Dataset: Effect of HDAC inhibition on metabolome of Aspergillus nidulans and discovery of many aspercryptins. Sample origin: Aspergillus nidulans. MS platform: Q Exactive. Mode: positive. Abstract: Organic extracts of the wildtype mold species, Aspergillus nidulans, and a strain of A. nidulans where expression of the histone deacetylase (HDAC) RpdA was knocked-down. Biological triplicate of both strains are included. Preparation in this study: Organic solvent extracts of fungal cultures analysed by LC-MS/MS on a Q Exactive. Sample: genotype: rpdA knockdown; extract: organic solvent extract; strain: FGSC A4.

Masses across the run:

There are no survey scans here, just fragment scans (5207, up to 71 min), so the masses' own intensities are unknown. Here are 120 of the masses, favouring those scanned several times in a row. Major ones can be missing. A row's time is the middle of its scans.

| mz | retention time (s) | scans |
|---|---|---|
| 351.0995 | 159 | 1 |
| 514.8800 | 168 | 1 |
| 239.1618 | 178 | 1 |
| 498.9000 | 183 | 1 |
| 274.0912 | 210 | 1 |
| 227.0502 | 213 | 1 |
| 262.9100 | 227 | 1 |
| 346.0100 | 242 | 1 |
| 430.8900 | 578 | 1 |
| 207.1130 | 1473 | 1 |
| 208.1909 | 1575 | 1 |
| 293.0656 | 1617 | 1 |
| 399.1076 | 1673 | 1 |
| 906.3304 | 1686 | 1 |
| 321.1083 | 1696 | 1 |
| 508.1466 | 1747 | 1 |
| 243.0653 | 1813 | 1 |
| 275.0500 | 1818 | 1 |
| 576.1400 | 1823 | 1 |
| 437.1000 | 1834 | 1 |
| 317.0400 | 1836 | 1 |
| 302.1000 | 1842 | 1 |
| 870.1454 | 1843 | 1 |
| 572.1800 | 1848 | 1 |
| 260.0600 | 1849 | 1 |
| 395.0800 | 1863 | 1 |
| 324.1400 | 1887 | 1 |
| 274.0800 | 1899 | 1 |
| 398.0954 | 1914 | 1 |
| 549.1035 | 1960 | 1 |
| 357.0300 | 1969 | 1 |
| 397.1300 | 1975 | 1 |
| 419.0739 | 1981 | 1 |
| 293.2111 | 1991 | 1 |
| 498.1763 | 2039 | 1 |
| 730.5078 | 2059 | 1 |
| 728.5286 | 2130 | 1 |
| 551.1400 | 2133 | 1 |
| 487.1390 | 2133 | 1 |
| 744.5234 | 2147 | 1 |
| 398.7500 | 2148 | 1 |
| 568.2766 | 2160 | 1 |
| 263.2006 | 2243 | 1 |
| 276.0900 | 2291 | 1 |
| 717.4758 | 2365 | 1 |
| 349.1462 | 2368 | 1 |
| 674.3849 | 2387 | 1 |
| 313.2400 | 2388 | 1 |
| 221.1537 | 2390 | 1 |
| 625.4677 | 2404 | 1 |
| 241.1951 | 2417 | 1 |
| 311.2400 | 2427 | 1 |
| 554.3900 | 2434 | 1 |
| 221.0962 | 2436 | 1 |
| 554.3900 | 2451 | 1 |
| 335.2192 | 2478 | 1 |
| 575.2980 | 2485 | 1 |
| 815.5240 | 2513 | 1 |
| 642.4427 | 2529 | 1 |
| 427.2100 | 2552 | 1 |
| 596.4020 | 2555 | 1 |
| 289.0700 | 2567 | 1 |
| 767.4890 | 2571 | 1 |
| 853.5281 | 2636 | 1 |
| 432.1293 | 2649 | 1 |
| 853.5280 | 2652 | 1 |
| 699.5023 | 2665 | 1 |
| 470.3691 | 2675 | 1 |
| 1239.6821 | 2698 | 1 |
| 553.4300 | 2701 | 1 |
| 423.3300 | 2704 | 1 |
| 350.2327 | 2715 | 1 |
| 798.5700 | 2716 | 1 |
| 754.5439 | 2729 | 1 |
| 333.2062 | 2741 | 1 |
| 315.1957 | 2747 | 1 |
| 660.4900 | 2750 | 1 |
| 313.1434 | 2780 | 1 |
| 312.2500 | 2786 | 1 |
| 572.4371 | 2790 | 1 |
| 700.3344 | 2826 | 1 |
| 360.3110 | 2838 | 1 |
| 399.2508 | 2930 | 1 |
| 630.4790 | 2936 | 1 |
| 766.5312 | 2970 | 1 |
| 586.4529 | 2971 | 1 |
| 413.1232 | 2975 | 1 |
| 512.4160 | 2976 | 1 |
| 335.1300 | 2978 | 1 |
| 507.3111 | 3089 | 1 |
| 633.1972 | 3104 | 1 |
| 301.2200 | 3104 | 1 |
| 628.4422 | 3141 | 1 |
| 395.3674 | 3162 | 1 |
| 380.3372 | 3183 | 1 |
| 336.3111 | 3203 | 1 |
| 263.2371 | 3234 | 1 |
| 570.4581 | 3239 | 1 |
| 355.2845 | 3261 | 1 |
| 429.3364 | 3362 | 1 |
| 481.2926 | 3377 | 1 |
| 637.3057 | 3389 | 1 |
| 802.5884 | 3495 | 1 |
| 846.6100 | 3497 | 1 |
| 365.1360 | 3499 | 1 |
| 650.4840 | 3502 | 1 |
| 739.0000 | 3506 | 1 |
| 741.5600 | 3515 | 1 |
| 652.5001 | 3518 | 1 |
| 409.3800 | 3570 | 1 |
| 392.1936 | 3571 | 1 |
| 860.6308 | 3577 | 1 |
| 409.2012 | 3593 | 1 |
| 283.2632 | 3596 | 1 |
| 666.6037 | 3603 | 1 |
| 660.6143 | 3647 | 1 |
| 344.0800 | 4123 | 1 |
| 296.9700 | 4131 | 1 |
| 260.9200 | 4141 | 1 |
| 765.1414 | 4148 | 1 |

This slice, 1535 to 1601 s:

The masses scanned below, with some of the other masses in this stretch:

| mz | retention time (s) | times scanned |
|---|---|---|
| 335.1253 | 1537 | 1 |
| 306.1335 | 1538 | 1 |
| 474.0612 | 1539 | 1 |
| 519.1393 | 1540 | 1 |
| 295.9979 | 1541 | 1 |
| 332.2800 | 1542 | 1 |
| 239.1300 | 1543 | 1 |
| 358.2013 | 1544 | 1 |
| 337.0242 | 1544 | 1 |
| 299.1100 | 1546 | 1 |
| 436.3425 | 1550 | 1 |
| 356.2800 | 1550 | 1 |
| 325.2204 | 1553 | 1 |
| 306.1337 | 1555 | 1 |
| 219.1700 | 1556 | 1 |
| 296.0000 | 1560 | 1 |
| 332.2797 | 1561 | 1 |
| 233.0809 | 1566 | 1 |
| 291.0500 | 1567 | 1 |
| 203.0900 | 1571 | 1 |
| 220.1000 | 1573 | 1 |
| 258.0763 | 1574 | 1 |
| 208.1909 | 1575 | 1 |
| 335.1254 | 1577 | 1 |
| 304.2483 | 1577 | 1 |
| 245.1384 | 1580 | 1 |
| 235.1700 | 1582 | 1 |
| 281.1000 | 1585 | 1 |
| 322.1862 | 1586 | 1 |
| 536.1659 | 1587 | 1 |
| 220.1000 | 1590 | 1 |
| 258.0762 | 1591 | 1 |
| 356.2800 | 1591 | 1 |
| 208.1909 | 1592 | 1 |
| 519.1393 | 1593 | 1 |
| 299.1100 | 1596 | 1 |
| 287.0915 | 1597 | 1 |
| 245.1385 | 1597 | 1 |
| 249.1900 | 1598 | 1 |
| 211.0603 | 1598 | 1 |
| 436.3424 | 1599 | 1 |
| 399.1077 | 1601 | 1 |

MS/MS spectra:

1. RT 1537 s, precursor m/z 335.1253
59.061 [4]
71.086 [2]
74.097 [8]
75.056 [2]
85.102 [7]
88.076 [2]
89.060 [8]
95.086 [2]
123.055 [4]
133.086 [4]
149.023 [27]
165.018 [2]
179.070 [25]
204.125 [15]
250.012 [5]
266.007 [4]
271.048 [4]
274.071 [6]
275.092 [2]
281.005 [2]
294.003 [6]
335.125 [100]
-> By mass alone: 95.086 C7H11+, 89.060 C4H9O2+, 88.076 C4H10NO+, 85.102 C6H13+, 75.056 C2H7N2O+, 74.097 C4H12N+, 71.086 C5H11+, 59.061 C2H7N2+.

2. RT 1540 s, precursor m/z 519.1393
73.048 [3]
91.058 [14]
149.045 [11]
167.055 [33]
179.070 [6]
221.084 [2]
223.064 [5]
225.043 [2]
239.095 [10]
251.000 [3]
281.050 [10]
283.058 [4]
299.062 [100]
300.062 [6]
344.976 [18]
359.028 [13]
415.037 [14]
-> Reads as siloxane background ion.

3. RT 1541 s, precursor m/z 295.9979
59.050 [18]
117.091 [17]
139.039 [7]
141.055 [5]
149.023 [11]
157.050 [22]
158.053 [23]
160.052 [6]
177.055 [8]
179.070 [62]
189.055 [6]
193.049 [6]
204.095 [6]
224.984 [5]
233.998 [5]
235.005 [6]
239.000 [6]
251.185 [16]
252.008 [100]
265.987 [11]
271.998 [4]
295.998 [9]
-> Likely calcium adduct ion: CaC8H13O7Cl+.

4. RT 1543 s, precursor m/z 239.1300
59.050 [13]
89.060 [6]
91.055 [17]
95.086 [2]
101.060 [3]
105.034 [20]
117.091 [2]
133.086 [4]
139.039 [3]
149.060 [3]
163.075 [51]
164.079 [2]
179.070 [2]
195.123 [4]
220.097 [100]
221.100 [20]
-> By mass alone: 91.055 C7H7+, 89.060 C4H9O2+, 59.050 C3H7O+.

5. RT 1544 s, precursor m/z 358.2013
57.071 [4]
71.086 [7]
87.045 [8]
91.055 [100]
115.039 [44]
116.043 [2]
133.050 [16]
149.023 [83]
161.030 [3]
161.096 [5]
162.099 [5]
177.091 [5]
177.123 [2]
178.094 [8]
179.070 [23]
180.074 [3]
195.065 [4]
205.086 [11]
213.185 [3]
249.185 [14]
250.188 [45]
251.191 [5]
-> Ion C21H28NO4+, likely [M+NH4]+ of C21H24O4; structure open.
Assigned peaks:
  71.086 = C5H11+
  87.045 = C4H7O2+
  91.055 = C7H7+
  115.039 = C5H7O3+
  133.050 = C5H9O4+
  149.023 = C8H5O3+
  161.096 = C11H13O+
  177.091 = C11H13O2+
  179.070 = C10H11O3+
  205.086 = C12H13O3+
  249.185 = C16H25O2+

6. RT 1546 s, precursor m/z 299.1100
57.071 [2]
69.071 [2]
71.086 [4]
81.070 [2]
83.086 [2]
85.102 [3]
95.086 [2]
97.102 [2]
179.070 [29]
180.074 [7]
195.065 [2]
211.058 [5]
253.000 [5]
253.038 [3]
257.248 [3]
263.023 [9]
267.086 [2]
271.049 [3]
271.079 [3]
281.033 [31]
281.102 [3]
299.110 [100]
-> The ion is C12H20NaO7+.

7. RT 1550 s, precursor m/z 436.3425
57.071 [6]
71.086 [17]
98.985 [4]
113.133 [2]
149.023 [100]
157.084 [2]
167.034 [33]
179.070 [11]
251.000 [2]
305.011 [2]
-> Ion C26H46NO4+, likely [M+NH4]+ of C26H42O4; structure open. Likely class: Benzene and substituted derivatives.
Structure candidates for C26H42O4 [M+NH4]+, most likely first:
  Dinonyl phthalate, CCCCCCCCCOC(=O)c1ccccc1C(=O)OCCCCCCCCC: 0.11
  Octyl decyl phthalate, CCCCCCCCCCOC(=O)c1ccccc1C(=O)OCCCCCCCC: 0.05
  1-O-heptyl 2-O-undecyl benzene-1,2-dicarboxylate, CCCCCCCCCCCOC(=O)c1ccccc1C(=O)OCCCCCCC: 0.04
  bis(2-ethylheptyl) benzene-1,2-dicarboxylate, CCCCCC(CC)COC(=O)c1ccccc1C(=O)OCC(CC)CCCCC: 0.03
  something else: 0.77
Assigned peaks:
  57.071 = C4H9+
  71.086 = C5H11+
  149.023 = C8H5O3+
  167.034 = C8H7O4+
  179.070 = C10H11O3+

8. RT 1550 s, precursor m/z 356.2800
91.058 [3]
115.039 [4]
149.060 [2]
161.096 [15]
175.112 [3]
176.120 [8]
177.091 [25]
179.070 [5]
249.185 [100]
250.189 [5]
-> Ion C20H38NO4+, likely [M+NH4]+ of C20H34O4; structure open. Some main peaks are unassigned, so the spectrum may be mixed.

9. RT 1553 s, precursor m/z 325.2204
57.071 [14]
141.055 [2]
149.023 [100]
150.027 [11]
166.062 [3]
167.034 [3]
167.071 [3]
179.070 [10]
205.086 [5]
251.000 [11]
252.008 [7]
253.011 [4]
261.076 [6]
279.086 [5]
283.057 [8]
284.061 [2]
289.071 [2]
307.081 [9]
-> Ion C18H30NO4+, likely [M+NH4]+ of C18H26O4; structure open. What was isolated is the M+1 isotope of that ion.

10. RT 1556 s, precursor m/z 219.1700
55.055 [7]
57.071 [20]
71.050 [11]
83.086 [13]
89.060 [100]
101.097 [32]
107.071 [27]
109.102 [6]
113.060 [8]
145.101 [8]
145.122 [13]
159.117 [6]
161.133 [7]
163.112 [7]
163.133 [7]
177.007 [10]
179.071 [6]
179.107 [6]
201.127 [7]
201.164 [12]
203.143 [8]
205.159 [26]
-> By mass alone: 163.133 C8H19O3+, 107.071 C4H11O3+, 101.097 C6H13O+, 89.060 C4H9O2+, 83.086 C6H11+, 71.050 C4H7O+, 57.071 C4H9+, 55.055 C4H7+. Formula candidates: C10H23N2O3+ 0.40.

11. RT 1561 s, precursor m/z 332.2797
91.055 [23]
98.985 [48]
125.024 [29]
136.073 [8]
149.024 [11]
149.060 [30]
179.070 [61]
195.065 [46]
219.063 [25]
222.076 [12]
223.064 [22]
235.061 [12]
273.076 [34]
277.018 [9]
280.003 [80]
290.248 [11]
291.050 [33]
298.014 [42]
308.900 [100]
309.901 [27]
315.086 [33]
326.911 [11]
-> Tentative composition C18H38NO4+. This spectrum alone may not be enough to confirm it. Some main peaks are unassigned, so the spectrum may be mixed.

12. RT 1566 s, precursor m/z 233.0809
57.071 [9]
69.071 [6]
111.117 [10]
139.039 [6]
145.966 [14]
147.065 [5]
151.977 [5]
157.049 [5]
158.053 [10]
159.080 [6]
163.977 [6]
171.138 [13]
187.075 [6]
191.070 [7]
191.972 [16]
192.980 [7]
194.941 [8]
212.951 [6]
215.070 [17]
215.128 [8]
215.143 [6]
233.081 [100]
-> Tentative composition C13H13O4+.

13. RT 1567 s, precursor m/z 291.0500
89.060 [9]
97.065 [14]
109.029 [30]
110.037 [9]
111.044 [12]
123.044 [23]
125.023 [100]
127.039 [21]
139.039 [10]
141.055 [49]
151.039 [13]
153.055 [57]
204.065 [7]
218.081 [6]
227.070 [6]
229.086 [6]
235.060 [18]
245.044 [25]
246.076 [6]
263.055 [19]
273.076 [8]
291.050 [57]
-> [M+H]+ of C14H10O7; a weak lead is 3-(5-formyl-2,3-dihydroxyphenoxy)-4,5-dihydroxybenzaldehyde, O=Cc1cc(O)c(O)c(Oc2cc(C=O)cc(O)c2O)c1 or something close to it.
Structure candidates for C14H10O7 [M+H]+, most likely first:
  3-(5-formyl-2,3-dihydroxyphenoxy)-4,5-dihydroxybenzaldehyde, O=Cc1cc(O)c(O)c(Oc2cc(C=O)cc(O)c2O)c1: 0.34
  something else: 0.66
Assigned peaks:
  109.029 = C6H5O2+
  111.044 = C6H7O2+
  123.044 = C7H7O2+
  125.023 = C6H5O3+
  127.039 = C6H7O3+
  139.039 = C7H7O3+
  151.039 = C8H7O3+
  235.060 = C12H11O5+
  245.044 = C13H9O5+
  263.055 = C13H11O6+
  291.050 = precursor

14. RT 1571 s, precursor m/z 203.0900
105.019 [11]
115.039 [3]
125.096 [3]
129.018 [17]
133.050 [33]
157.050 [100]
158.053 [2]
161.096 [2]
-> Neutral losses: C2H6O to 157.050. By mass alone: 105.019 C3H5O4+.

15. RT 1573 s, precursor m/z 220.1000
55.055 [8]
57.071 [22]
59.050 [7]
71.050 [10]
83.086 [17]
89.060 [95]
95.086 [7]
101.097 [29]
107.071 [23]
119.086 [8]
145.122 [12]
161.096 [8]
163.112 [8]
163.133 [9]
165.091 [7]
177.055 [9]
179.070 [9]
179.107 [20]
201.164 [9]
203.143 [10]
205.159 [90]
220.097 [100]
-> By mass alone: 107.071 C4H11O3+, 101.097 C6H13O+, 95.086 C7H11+, 89.060 C4H9O2+, 83.086 C6H11+, 71.050 C4H7O+, 59.050 C3H7O+, 57.071 C4H9+, 55.055 C4H7+.

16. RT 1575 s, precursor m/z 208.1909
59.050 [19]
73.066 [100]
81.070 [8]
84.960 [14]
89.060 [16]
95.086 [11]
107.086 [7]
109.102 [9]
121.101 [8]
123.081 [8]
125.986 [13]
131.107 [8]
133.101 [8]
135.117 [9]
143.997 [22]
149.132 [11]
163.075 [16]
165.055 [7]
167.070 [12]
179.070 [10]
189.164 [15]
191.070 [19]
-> Tentative composition C10H26NO3+. This spectrum alone may not be enough to confirm it.
Assigned peaks:
  59.050 = C3H7O+
  73.066 = C4H9O+
  81.070 = C6H9+
  89.060 = C4H9O2+
  95.086 = C7H11+
  107.086 = C8H11+
  109.102 = C8H13+
  131.107 = C7H15O2+

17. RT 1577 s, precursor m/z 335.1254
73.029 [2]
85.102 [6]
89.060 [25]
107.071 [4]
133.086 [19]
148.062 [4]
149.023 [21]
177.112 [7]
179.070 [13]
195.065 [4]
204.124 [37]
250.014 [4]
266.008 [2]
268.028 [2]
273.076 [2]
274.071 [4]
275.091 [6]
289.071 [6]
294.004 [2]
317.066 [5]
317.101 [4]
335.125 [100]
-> By mass alone: 107.071 C4H11O3+, 89.060 C4H9O2+, 85.102 C6H13+, 73.029 C3H5O2+.

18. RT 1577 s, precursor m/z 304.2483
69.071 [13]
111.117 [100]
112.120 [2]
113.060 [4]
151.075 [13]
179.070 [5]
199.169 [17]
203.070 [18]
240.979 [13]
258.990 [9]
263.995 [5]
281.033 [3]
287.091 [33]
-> Tentatively 2,2,4-Trimethyl-1,3-pentadienol diisobutyrate, CC(C)C(=O)OCC(C)(C)C(OC(=O)C(C)C)C(C)C (C16H30O4, [M+NH4]+). Likely class: Carboxylic acids and derivatives.
Structure candidates for C16H30O4 [M+NH4]+, most likely first:
  2,2,4-Trimethyl-1,3-pentadienol diisobutyrate, CC(C)C(=O)OCC(C)(C)C(OC(=O)C(C)C)C(C)C: 0.61
  2,4,4-trimethylpentane-1,3-diyl bis(2-methylpropanoate), CC(C)C(=O)OCC(C)C(OC(=O)C(C)C)C(C)(C)C: 0.05
  something else: 0.34
Assigned peaks:
  69.071 = C5H9+
  111.117 = C8H15+
  113.060 = C6H9O2+
  151.075 = C9H11O2+
  199.169 = C12H23O2+

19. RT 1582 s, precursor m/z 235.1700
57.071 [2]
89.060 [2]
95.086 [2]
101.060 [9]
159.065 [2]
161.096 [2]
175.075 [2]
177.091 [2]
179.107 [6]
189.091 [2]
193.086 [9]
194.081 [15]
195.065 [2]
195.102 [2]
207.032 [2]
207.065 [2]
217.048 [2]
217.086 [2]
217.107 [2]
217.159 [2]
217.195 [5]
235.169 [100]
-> Ion C15H23O2+, likely [M+H]+ of C15H22O2; structure open.

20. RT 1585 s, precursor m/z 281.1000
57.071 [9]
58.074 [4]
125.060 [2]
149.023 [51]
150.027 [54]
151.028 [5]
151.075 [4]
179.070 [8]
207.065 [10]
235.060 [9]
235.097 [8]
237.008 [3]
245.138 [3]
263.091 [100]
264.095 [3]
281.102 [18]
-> The ion is C12H18NaO6+. Another ion of the same compound would help confirm this.

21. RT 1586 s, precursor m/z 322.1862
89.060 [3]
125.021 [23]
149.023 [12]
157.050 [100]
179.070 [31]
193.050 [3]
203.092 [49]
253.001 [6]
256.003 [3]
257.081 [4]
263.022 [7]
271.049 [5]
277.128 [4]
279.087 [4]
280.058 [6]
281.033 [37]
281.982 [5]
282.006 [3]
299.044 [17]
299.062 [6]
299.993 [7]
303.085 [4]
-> Ion C14H28NO7+, likely [M+NH4]+ of C14H24O7; structure open. A better scan would help confirm this.
Structure candidates for C14H24O7 [M+NH4]+, most likely first:
  CCCCOC(=O)CC(O)(CC(=O)OCC)C(=O)OCC: 0.14
  triethyl 2-ethoxypropane-1,2,3-tricarboxylate, CCOC(=O)CC(CC(=O)OCC)(OCC)C(=O)OCC: 0.06
  diethyl 2-(diethoxymethyl)-3-formylbutanedioate, CCOC(=O)C(C=O)C(C(=O)OCC)C(OCC)OCC: 0.04
  something else: 0.76
Assigned peaks:
  149.023 = C8H5O3+
  157.050 = C7H9O4+
  203.092 = C9H15O5+
  277.128 = C12H21O7+

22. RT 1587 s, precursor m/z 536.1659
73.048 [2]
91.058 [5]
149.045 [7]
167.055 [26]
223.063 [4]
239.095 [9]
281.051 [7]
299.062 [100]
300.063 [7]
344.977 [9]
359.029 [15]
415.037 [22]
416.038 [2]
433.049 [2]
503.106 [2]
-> Reads as siloxane background ion.

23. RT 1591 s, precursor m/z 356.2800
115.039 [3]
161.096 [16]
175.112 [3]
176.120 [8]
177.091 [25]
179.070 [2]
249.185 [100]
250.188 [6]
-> Ion C20H38NO4+, likely [M+NH4]+ of C20H34O4; structure open. Some main peaks are unassigned, so the spectrum may be mixed.

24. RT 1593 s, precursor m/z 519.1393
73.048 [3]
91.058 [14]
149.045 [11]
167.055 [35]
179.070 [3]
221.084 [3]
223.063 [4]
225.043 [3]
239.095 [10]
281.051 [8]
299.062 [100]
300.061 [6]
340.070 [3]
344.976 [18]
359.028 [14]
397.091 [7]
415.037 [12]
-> Reads as siloxane background ion.

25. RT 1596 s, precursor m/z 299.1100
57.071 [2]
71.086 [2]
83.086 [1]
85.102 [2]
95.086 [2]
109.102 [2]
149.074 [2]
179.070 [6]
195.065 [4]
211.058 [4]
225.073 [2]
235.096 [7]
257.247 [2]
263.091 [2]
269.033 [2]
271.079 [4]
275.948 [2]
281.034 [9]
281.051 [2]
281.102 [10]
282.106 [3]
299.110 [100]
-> The ion is C12H20NaO7+.

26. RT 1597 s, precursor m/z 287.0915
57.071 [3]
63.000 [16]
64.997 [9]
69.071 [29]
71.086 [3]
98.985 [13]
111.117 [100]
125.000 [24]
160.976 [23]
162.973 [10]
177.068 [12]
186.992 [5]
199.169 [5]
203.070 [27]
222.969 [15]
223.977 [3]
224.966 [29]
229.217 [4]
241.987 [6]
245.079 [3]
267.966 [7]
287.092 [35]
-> Tentative composition C16H15O5+.

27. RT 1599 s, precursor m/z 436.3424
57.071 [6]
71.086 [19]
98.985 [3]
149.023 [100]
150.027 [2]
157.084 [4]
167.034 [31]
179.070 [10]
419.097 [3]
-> Ion C26H46NO4+, likely [M+NH4]+ of C26H42O4; structure open. Likely class: Benzene and substituted derivatives.
Structure candidates for C26H42O4 [M+NH4]+, most likely first:
  Dinonyl phthalate, CCCCCCCCCOC(=O)c1ccccc1C(=O)OCCCCCCCCC: 0.11
  Octyl decyl phthalate, CCCCCCCCCCOC(=O)c1ccccc1C(=O)OCCCCCCCC: 0.05
  1-O-heptyl 2-O-undecyl benzene-1,2-dicarboxylate, CCCCCCCCCCCOC(=O)c1ccccc1C(=O)OCCCCCCC: 0.04
  bis(2-ethylheptyl) benzene-1,2-dicarboxylate, CCCCCC(CC)COC(=O)c1ccccc1C(=O)OCC(CC)CCCCC: 0.03
  something else: 0.77
Assigned peaks:
  57.071 = C4H9+
  71.086 = C5H11+
  149.023 = C8H5O3+
  167.034 = C8H7O4+
  179.070 = C10H11O3+

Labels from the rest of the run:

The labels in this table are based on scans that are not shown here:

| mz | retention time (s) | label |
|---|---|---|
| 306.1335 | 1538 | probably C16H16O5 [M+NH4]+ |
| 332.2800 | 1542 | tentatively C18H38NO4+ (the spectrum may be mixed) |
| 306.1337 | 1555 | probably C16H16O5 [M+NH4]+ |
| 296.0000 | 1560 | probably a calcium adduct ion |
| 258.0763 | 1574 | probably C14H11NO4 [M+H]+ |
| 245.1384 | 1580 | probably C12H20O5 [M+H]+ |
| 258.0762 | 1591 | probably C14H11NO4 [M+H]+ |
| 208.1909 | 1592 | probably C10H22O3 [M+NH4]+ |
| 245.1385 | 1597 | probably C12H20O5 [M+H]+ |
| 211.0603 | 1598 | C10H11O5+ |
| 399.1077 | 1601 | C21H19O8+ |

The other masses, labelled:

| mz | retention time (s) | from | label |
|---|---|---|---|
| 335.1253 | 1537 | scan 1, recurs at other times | no label (perhaps background, or a peak's tail) |
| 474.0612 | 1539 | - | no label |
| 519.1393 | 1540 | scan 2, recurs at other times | probably a siloxane background ion (perhaps background, or a peak's tail) |
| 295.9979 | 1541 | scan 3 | probably a calcium adduct ion |
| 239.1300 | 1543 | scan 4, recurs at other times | no label (perhaps background, or a peak's tail) |
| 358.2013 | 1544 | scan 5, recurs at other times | probably C21H24O4 [M+NH4]+ (perhaps background, or a peak's tail) |
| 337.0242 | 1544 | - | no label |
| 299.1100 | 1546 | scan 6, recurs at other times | probably C12H20NaO7+ (perhaps background, or a peak's tail) |
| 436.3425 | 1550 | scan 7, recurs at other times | probably C26H42O4 [M+NH4]+ (perhaps background, or a peak's tail) |
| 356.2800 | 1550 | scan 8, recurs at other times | probably C20H34O4 [M+NH4]+ (the spectrum may be mixed) (perhaps background, or a peak's tail) |
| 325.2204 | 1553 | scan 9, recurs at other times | perhaps an isotope peak of C18H30NO4+ (perhaps background, or a peak's tail) |
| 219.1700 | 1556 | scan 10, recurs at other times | no label (perhaps background, or a peak's tail) |
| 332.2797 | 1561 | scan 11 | tentatively C18H38NO4+ (the spectrum may be mixed) |
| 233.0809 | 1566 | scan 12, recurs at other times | tentatively C13H13O4+ (perhaps background, or a peak's tail) |
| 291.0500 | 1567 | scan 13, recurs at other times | tentatively 3-(5-formyl-2,3-dihydroxyphenoxy)-4,5-dihydroxybenzaldehyde or an isomer, C14H10O7 [M+H]+ (perhaps background, or a peak's tail) |
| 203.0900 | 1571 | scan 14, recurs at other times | no label (perhaps background, or a peak's tail) |
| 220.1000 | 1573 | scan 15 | no label |
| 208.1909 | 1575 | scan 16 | tentatively C10H26NO3+ |
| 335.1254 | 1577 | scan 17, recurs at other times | no label (perhaps background, or a peak's tail) |
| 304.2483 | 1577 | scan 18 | tentatively 2,2,4-Trimethyl-1,3-pentadienol diisobutyrate, C16H30O4 [M+NH4]+, usually a lab contaminant |
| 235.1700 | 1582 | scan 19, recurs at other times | probably C15H22O2 [M+H]+ (perhaps background, or a peak's tail) |
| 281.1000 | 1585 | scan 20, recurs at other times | probably C12H18NaO6+ (perhaps background, or a peak's tail) |
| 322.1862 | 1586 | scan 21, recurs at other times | probably C14H24O7 [M+NH4]+ (perhaps background, or a peak's tail) |
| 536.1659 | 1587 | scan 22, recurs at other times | probably a siloxane background ion (perhaps background, or a peak's tail) |
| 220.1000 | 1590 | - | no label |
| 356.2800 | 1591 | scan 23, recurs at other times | probably C20H34O4 [M+NH4]+ (the spectrum may be mixed) (perhaps background, or a peak's tail) |
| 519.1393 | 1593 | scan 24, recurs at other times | probably a siloxane background ion (perhaps background, or a peak's tail) |
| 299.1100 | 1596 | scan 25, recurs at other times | probably C12H20NaO7+ (perhaps background, or a peak's tail) |
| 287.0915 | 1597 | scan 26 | tentatively C16H15O5+ |
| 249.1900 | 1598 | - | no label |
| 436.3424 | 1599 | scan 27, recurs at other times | probably C26H42O4 [M+NH4]+ (perhaps background, or a peak's tail) |